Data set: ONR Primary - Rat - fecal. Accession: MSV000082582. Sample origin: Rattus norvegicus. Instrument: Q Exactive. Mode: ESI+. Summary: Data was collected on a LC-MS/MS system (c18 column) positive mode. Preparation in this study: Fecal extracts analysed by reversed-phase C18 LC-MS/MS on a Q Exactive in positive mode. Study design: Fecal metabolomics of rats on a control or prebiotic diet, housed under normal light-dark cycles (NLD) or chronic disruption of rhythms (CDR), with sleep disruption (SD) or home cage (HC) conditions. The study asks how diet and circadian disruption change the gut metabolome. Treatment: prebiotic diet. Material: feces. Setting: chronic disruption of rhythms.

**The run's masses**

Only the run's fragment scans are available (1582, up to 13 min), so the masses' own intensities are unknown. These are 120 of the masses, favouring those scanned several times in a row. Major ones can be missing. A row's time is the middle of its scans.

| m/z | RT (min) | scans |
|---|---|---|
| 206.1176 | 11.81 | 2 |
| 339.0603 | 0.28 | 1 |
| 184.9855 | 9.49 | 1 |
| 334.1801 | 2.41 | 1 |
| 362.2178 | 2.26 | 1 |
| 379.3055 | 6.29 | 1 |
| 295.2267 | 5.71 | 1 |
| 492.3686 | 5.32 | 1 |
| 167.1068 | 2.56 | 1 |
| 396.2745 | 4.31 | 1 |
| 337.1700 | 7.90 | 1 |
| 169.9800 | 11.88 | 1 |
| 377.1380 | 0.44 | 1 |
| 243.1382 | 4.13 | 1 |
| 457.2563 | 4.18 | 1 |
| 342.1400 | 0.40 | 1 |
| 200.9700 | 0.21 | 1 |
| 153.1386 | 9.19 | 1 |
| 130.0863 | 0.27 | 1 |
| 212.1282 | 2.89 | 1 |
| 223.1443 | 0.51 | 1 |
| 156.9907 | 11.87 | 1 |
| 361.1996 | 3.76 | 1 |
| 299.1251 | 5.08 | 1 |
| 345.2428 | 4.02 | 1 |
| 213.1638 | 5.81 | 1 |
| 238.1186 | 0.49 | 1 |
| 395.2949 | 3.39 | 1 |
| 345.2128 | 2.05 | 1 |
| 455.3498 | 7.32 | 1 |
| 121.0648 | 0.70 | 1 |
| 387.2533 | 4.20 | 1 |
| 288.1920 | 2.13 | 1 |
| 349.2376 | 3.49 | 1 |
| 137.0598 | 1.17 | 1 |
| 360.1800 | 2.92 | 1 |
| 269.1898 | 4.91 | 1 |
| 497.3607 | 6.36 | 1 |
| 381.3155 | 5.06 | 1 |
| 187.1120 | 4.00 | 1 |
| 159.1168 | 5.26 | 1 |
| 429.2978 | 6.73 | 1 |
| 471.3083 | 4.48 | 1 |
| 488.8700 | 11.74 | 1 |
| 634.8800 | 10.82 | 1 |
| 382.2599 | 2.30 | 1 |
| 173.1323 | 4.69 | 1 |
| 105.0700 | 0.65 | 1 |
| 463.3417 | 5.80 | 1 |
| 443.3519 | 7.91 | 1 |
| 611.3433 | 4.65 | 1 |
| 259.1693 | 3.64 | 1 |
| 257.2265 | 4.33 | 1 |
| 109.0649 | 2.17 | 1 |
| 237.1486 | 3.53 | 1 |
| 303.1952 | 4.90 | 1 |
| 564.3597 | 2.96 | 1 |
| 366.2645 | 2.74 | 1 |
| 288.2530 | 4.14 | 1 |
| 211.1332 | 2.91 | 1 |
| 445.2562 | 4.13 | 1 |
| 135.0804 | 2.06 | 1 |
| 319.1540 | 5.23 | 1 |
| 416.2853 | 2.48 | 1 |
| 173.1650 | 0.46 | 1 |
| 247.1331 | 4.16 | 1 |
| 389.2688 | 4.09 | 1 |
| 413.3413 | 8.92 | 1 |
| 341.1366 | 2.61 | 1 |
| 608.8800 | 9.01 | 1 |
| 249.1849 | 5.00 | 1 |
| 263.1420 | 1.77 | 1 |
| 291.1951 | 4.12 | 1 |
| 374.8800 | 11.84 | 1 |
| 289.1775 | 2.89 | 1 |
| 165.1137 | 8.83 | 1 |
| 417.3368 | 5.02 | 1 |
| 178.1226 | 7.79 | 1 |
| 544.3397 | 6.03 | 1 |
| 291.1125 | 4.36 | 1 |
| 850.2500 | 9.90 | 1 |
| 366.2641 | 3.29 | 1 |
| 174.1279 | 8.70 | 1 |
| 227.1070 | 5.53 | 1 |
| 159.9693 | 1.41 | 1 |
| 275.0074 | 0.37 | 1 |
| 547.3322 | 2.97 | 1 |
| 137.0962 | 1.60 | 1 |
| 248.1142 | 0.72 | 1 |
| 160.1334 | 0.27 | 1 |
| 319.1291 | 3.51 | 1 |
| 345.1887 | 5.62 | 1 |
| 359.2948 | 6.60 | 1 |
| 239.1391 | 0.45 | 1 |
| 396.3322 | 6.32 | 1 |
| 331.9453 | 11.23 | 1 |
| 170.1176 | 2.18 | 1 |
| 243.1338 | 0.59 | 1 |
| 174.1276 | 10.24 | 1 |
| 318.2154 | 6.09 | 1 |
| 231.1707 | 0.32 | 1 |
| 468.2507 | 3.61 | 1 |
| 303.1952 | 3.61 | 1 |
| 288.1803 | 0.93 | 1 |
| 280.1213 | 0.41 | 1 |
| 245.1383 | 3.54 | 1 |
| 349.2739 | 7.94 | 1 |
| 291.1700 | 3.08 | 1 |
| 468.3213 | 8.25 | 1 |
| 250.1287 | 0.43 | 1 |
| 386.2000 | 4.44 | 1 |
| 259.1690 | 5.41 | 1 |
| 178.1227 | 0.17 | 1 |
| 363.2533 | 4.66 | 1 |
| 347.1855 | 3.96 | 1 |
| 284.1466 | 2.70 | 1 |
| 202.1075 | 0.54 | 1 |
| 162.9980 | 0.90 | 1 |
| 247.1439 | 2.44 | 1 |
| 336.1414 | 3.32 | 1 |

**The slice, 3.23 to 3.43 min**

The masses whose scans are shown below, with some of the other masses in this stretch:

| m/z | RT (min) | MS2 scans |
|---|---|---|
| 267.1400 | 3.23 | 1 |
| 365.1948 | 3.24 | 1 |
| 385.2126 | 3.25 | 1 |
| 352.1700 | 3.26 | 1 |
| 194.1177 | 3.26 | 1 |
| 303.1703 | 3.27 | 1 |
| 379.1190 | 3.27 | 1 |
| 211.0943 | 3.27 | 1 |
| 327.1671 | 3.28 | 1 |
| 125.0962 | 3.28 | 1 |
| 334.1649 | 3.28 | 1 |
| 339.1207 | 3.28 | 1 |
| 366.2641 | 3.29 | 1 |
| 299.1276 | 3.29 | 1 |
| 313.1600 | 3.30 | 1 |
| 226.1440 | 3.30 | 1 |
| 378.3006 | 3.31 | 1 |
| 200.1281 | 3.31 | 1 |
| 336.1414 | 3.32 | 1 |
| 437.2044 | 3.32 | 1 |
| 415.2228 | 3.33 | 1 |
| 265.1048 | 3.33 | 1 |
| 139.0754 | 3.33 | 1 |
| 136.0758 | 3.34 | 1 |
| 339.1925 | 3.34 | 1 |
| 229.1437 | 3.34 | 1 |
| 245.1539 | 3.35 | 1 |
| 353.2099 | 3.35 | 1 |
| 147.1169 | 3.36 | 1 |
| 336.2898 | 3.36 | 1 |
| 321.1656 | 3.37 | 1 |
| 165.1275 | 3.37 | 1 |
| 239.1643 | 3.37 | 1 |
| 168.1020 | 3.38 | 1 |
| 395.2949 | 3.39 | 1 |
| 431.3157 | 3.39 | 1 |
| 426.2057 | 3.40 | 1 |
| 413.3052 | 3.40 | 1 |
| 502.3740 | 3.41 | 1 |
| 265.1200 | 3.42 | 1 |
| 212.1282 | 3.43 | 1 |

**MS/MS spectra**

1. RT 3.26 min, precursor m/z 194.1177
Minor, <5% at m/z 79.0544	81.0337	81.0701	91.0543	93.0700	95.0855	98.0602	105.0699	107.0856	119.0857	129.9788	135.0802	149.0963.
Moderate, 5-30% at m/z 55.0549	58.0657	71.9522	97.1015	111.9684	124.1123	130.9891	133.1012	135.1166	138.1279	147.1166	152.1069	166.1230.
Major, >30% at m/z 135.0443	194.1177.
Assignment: Ion formula C11H16NO2+; adduct and structure open. Estimated probability 0.94.
Peak assignments:
  55.0549 C4H7+
  58.0657 C3H8N+
  79.0544 C6H7+
  81.0337 C5H5O+
  81.0701 C6H9+
  91.0543 C7H7+
  93.0700 C7H9+
  95.0855 C7H11+ (loss of C4H5NO2)
  97.1015 C7H13+ (loss of C4H3NO2)
  98.0602 C5H8NO+ (loss of C6H8O)
  105.0699 C8H9+ (loss of C3H7NO2)
  107.0856 C8H11+ (loss of C3H5NO2)
  119.0857 C9H11+ (loss of C2H5NO2)
  124.1123 C8H14N+ (loss of C3H2O2)
  133.1012 C10H13+ (loss of CH3NO2)
  135.0443 C8H7O2+ (loss of C3H9N)
  135.0802 C9H11O+ (loss of C2H5NO)
  135.1166 C10H15+ (loss of CHNO2)
  138.1279 C9H16N+ (loss of C2O2)
  149.0963 C10H13O+ (loss of CH3NO)
  152.1069 C9H14NO+ (loss of C2H2O)
  166.1230 C10H16NO+ (loss of CO)
  194.1177 precursor

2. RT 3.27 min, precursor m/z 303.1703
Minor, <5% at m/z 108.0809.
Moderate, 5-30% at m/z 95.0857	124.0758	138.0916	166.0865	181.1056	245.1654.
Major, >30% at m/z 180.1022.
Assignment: Tentative composition C17H23N2O3+. Estimated probability 0.53.
Peak assignments:
  95.0857 C7H11+
  108.0809 C7H10N+
  124.0758 C7H10NO+
  138.0916 C8H12NO+
  166.0865 C9H12NO2+
  180.1022 C10H14NO2+
  245.1654 C15H21N2O+ (loss of C2H2O2)

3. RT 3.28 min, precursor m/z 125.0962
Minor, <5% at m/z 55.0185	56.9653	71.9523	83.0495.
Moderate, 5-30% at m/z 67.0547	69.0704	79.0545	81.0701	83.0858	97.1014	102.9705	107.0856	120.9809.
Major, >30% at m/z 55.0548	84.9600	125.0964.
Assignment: Likely formula C8H12O ([M+H]+, ion C8H13O+). Much of the strong signal is not assigned to this ion.

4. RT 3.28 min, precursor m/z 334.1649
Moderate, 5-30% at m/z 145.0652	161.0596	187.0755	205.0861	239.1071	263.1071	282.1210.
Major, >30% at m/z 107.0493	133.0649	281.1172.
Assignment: Likely formula C18H20O5 ([M+NH4]+, ion C18H24NO5+). Estimated probability 0.98.
Peak assignments:
  107.0493 C7H7O+
  133.0649 C9H9O+
  145.0652 C10H9O+
  161.0596 C10H9O2+
  187.0755 C12H11O2+
  205.0861 C12H13O3+
  239.1071 C16H15O2+
  263.1071 C18H15O2+
  281.1172 C18H17O3+ (loss of 2 H2O + NH3)

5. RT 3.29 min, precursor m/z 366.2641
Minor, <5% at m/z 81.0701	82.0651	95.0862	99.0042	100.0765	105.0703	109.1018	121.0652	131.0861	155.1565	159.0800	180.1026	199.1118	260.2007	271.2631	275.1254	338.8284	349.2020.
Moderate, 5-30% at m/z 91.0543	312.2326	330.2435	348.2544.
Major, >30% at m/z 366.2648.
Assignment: Likely formula C21H35NO4 ([M+H]+, ion C21H36NO4+). Estimated probability 0.88.
Peak assignments:
  81.0701 C6H9+
  82.0651 C5H8N+
  91.0543 C7H7+
  95.0862 C7H11+
  100.0765 C5H10NO+
  105.0703 C8H9+
  109.1018 C8H13+
  121.0652 C8H9O+
  131.0861 C10H11+
  159.0800 C11H11O+
  180.1026 C10H14NO2+
  199.1118 C14H15O+
  260.2007 C17H26NO+
  312.2326 C21H30NO+ (loss of 3 H2O)
  330.2435 C21H32NO2+ (loss of 2 H2O)
  348.2544 C21H34NO3+ (loss of H2O)
  366.2648 precursor

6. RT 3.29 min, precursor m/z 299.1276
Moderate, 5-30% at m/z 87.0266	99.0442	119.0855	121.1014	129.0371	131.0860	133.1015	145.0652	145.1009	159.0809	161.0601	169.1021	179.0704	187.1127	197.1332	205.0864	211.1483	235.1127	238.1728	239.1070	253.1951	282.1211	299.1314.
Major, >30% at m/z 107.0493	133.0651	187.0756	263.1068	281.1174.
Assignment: Elutes with scan 4, and together they fit one molecule, C18H20O5, as [M+NH4]+ there and [M+H-H2O]+ here. Going by this scan only: [M+H]+ of C18H18O4. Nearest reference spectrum Enterolactone, O=C1OCC(Cc2cccc(O)c2)C1Cc1cccc(O)c1; the fit is partial, so an isomer is as likely.
Peak assignments:
  107.0493 C7H7O+
  133.0651 C9H9O+
  145.0652 C10H9O+
  159.0809 C11H11O+
  161.0601 C10H9O2+
  179.0704 C10H11O3+
  187.0756 C12H11O2+
  205.0864 C12H13O3+ (loss of C6H6O)
  235.1127 C17H15O+ (loss of CH2O2 + H2O)
  239.1070 C16H15O2+ (loss of C2H4O2)
  263.1068 C18H15O2+ (loss of 2 H2O)
  281.1174 C18H17O3+ (loss of H2O)
  299.1314 precursor

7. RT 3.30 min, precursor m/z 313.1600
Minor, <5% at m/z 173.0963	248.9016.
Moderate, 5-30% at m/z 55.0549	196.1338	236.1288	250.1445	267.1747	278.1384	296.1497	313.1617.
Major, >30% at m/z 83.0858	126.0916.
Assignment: Fragments with one fitting formula: 126.0916 C7H12NO+, 83.0858 C6H11+, 55.0549 C4H7+. Tentative formulas, best first: C11H25N2O8+, score 0.13. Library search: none.

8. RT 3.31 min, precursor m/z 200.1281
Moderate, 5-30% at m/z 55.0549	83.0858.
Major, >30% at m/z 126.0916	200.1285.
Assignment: Ion formula C10H18NO3+; adduct and structure open. Estimated probability 1.00.
Peak assignments:
  55.0549 C4H7+
  83.0858 C6H11+
  126.0916 C7H12NO+ (loss of C3H6O2)
  200.1285 precursor

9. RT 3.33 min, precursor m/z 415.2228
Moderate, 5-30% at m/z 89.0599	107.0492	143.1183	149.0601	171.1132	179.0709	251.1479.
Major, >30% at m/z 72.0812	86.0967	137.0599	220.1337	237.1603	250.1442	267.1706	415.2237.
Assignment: Likely formula C23H30N2O5 ([M+H]+, ion C23H31N2O5+). Estimated probability 0.99. Class: Phenols.
Candidates for C23H30N2O5 [M+H]+, with the chance of each:
  COc1cc(CCC(=O)NCCCCNC(=O)CCc2ccc(O)cc2)ccc1O (in silico) (21%)
  something else (79%)
Peak assignments:
  72.0812 C4H10N+
  86.0967 C5H12N+
  107.0492 C7H7O+
  137.0599 C8H9O2+
  143.1183 C7H15N2O+
  149.0601 C9H9O2+
  171.1132 C8H15N2O2+
  179.0709 C10H11O3+
  220.1337 C13H18NO2+
  237.1603 C13H21N2O2+
  250.1442 C14H20NO3+
  267.1706 C14H23N2O3+
  415.2237 precursor

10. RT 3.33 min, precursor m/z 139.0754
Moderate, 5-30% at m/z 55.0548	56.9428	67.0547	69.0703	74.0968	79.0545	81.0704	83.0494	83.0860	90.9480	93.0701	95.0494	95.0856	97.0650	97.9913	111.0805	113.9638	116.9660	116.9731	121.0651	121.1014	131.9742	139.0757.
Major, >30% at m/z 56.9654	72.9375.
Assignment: Ion formula C8H11O2+; adduct and structure open. Much of the strong signal is not assigned to this ion.

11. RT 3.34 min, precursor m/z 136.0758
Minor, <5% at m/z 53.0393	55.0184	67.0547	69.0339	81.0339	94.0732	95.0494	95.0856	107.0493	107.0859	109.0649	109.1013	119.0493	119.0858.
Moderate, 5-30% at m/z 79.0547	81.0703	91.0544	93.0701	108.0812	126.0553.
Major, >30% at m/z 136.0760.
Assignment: Ion formula C8H10NO+; adduct and structure open. Estimated probability 1.00.
Peak assignments:
  53.0393 C4H5+ (loss of C4H5NO)
  55.0184 C3H3O+ (loss of C5H7N)
  67.0547 C5H7+ (loss of C3H3NO)
  69.0339 C4H5O+ (loss of C4H5N)
  79.0547 C6H7+ (loss of C2H3NO)
  81.0339 C5H5O+ (loss of C3H5N)
  81.0703 C6H9+ (loss of C2HNO)
  91.0544 C7H7+ (loss of CH3NO)
  93.0701 C7H9+ (loss of HNCO)
  95.0494 C6H7O+ (loss of C2H3N)
  107.0493 C7H7O+ (loss of CH3N)
  108.0812 C7H10N+ (loss of CO)
  109.0649 C7H9O+ (loss of HCN)
  119.0493 C8H7O+ (loss of NH3)
  136.0760 precursor

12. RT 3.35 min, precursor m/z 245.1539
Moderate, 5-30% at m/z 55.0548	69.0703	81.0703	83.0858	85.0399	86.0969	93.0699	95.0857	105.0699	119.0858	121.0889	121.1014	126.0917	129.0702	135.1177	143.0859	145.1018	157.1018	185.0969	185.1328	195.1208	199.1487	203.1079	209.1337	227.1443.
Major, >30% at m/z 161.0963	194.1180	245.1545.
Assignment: Losses from the precursor: H2O to 227.1443, 2 H2O to 209.1337, CH2O2 to 199.1487, C2H4O2 to 185.1328. Fragments with one fitting formula: 157.1018 C12H13+, 145.1018 C11H13+, 143.0859 C11H11+, 129.0702 C10H9+, 121.1014 C9H13+, 119.0858 C9H11+, 105.0699 C8H9+, 95.0857 C7H11+, 93.0699 C7H9+, 86.0969 C5H12N+, 83.0858 C6H11+, 81.0703 C6H9+, 69.0703 C5H9+, 55.0548 C4H7+. Often a marker: 86.0969 (leucine or isoleucine immonium); isomers are possible. No confident formula. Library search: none.

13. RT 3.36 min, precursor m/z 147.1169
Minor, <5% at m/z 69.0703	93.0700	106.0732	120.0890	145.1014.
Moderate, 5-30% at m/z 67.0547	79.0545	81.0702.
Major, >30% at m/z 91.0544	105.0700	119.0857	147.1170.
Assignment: Ion formula C11H15+; adduct and structure open. May be an in-source fragment. Estimated probability 1.00.
Peak assignments:
  67.0547 C5H7+ (loss of C6H8)
  69.0703 C5H9+ (loss of C6H6)
  79.0545 C6H7+ (loss of C5H8)
  81.0702 C6H9+ (loss of C5H6)
  91.0544 C7H7+ (loss of C4H8)
  93.0700 C7H9+ (loss of C4H6)
  105.0700 C8H9+ (loss of C3H6)
  119.0857 C9H11+ (loss of C2H4)
  147.1170 precursor

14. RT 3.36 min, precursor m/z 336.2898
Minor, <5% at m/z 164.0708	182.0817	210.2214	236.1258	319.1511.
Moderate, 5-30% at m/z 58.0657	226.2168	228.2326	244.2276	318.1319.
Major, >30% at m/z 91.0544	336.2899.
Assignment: Likely formula C21H38NO2 ([M]+, ion C21H38NO2+). Estimated probability 0.91. Class: Benzene and substituted derivatives.
Candidates for C21H38NO2 [M]+, with the chance of each:
  C[N+](C)(CCCCCCCCCCC(O)CO)Cc1ccccc1 (in silico) (18%)
  something else (82%)
Peak assignments:
  58.0657 C3H8N+
  91.0544 C7H7+
  210.2214 C14H28N+
  226.2168 C14H28NO+
  228.2326 C14H30NO+
  244.2276 C14H30NO2+ (loss of C7H8)
  336.2899 precursor

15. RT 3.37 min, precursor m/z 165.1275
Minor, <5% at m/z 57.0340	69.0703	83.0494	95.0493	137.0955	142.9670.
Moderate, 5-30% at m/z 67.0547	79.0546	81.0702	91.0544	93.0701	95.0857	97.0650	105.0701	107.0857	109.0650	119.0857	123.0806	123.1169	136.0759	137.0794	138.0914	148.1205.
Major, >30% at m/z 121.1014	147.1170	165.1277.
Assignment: Ion formula C11H17O+; adduct and structure open. Estimated probability 1.00. Class: Organooxygen compounds. May be an in-source fragment.
Peak assignments:
  57.0340 C3H5O+
  67.0547 C5H7+ (loss of C6H10O)
  69.0703 C5H9+ (loss of C6H8O)
  79.0546 C6H7+ (loss of C5H10O)
  81.0702 C6H9+ (loss of C5H8O)
  83.0494 C5H7O+ (loss of C6H10)
  91.0544 C7H7+ (loss of C4H10O)
  93.0701 C7H9+ (loss of C4H8O)
  95.0493 C6H7O+ (loss of C5H10)
  95.0857 C7H11+ (loss of C4H6O)
  97.0650 C6H9O+ (loss of C5H8)
  105.0701 C8H9+ (loss of C3H8O)
  107.0857 C8H11+ (loss of C3H6O)
  109.0650 C7H9O+ (loss of C4H8)
  119.0857 C9H11+ (loss of C2H6O)
  121.1014 C9H13+ (loss of C2H4O)
  123.0806 C8H11O+ (loss of C3H6)
  123.1169 C9H15+ (loss of C2H2O)
  137.0955 C9H13O+ (loss of C2H4)
  147.1170 C11H15+ (loss of H2O)
  165.1277 precursor

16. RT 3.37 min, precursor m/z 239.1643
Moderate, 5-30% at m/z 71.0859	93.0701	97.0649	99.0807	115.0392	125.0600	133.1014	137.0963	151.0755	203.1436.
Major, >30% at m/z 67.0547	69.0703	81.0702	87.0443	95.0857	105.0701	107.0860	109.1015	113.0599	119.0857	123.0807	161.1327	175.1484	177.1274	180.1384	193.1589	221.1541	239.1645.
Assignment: Ion formula C14H23O3+; adduct and structure open. Estimated probability 1.00.
Peak assignments:
  67.0547 C5H7+
  69.0703 C5H9+
  71.0859 C5H11+
  81.0702 C6H9+
  87.0443 C4H7O2+
  93.0701 C7H9+
  95.0857 C7H11+
  97.0649 C6H9O+
  99.0807 C6H11O+
  105.0701 C8H9+
  107.0860 C8H11+
  109.1015 C8H13+
  113.0599 C6H9O2+
  115.0392 C5H7O3+
  119.0857 C9H11+
  123.0807 C8H11O+
  125.0600 C7H9O2+
  133.1014 C10H13+
  137.0963 C9H13O+
  151.0755 C9H11O2+ (loss of C5H12O)
  161.1327 C12H17+ (loss of C2H6O3)
  175.1484 C13H19+ (loss of CH2O2 + H2O)
  177.1274 C12H17O+ (loss of C2H6O2)
  193.1589 C13H21O+ (loss of CH2O2)
  203.1436 C14H19O+ (loss of 2 H2O)
  221.1541 C14H21O2+ (loss of H2O)
  239.1645 precursor

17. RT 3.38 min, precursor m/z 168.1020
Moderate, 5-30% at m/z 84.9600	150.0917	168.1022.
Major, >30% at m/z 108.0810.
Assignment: Ion formula C9H14NO2+; adduct and structure open. Estimated probability 1.00.
Peak assignments:
  108.0810 C7H10N+ (loss of C2H4O2)
  150.0917 C9H12NO+ (loss of H2O)
  168.1022 precursor

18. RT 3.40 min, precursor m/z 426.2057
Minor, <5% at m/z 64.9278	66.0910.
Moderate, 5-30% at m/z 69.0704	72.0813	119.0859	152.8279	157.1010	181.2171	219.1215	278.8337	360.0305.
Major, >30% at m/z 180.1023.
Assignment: Tentative composition C20H32N3O5S+. Estimated probability 0.58.
Peak assignments:
  69.0704 C5H9+
  72.0813 C4H10N+
  119.0859 C9H11+
  157.1010 C12H13+
  180.1023 C10H14NO2+

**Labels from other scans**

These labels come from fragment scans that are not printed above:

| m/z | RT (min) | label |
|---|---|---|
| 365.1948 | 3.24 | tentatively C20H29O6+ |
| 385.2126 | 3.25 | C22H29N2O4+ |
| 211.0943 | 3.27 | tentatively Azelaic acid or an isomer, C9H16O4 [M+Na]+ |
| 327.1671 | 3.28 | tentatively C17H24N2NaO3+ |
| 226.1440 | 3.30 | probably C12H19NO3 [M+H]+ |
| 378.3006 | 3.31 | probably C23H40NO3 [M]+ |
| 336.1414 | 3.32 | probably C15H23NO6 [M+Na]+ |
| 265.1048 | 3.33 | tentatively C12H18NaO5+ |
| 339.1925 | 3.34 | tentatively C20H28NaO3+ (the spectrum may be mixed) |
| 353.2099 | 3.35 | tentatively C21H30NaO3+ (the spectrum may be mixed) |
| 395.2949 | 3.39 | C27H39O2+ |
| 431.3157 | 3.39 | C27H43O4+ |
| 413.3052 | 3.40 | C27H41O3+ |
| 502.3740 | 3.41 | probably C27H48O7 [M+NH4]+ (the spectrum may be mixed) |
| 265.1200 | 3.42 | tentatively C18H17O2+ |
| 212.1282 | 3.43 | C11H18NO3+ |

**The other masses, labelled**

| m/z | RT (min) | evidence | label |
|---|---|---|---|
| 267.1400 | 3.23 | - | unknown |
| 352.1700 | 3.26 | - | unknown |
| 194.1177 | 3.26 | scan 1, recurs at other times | C11H16NO2+ (perhaps background, or a peak's tail) |
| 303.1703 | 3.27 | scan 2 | tentatively C17H23N2O3+ |
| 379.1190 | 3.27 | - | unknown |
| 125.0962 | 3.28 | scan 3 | probably C8H12O [M+H]+ (the spectrum may be mixed) |
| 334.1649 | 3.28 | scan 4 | probably C18H20O5 [M+NH4]+ |
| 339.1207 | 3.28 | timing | probably [M+Na]+ of the molecule that gives 334.1649 (C18H20O5) |
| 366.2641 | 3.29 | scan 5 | probably C21H35NO4 [M+H]+ |
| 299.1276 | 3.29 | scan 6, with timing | tentatively Enterolactone or an isomer, C18H18O4 [M+H]+, though it may just be [M+H-H2O]+ of the molecule that gives 334.1649 (C18H20O5) |
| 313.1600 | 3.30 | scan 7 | unknown |
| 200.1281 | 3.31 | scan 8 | C10H18NO3+ |
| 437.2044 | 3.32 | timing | probably [M+Na]+ of the molecule that gives 415.2228 (C23H30N2O5) |
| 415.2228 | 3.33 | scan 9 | probably C23H30N2O5 [M+H]+ |
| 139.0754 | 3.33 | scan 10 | probably C8H11O2+ (the spectrum may be mixed) |
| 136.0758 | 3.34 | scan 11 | C8H10NO+ |
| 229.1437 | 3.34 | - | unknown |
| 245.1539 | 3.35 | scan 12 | unknown |
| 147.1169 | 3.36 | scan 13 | C11H15+ |
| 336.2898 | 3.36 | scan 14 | probably C21H38NO2 [M]+ |
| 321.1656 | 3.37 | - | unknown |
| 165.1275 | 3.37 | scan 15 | C11H17O+ |
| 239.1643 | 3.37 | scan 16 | C14H23O3+ |
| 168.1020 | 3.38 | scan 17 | C9H14NO2+ |
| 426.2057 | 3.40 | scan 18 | tentatively C20H32N3O5S+ |

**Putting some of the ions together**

- At 3.28 min, 2 masses probably come from one molecule, C18H20O5: 334.1649 [M+NH4]+ and 339.1207 [M+Na]+.
- At 3.33 min, 2 masses probably come from one molecule, C23H30N2O5: 415.2228 [M+H]+ and 437.2044 [M+Na]+.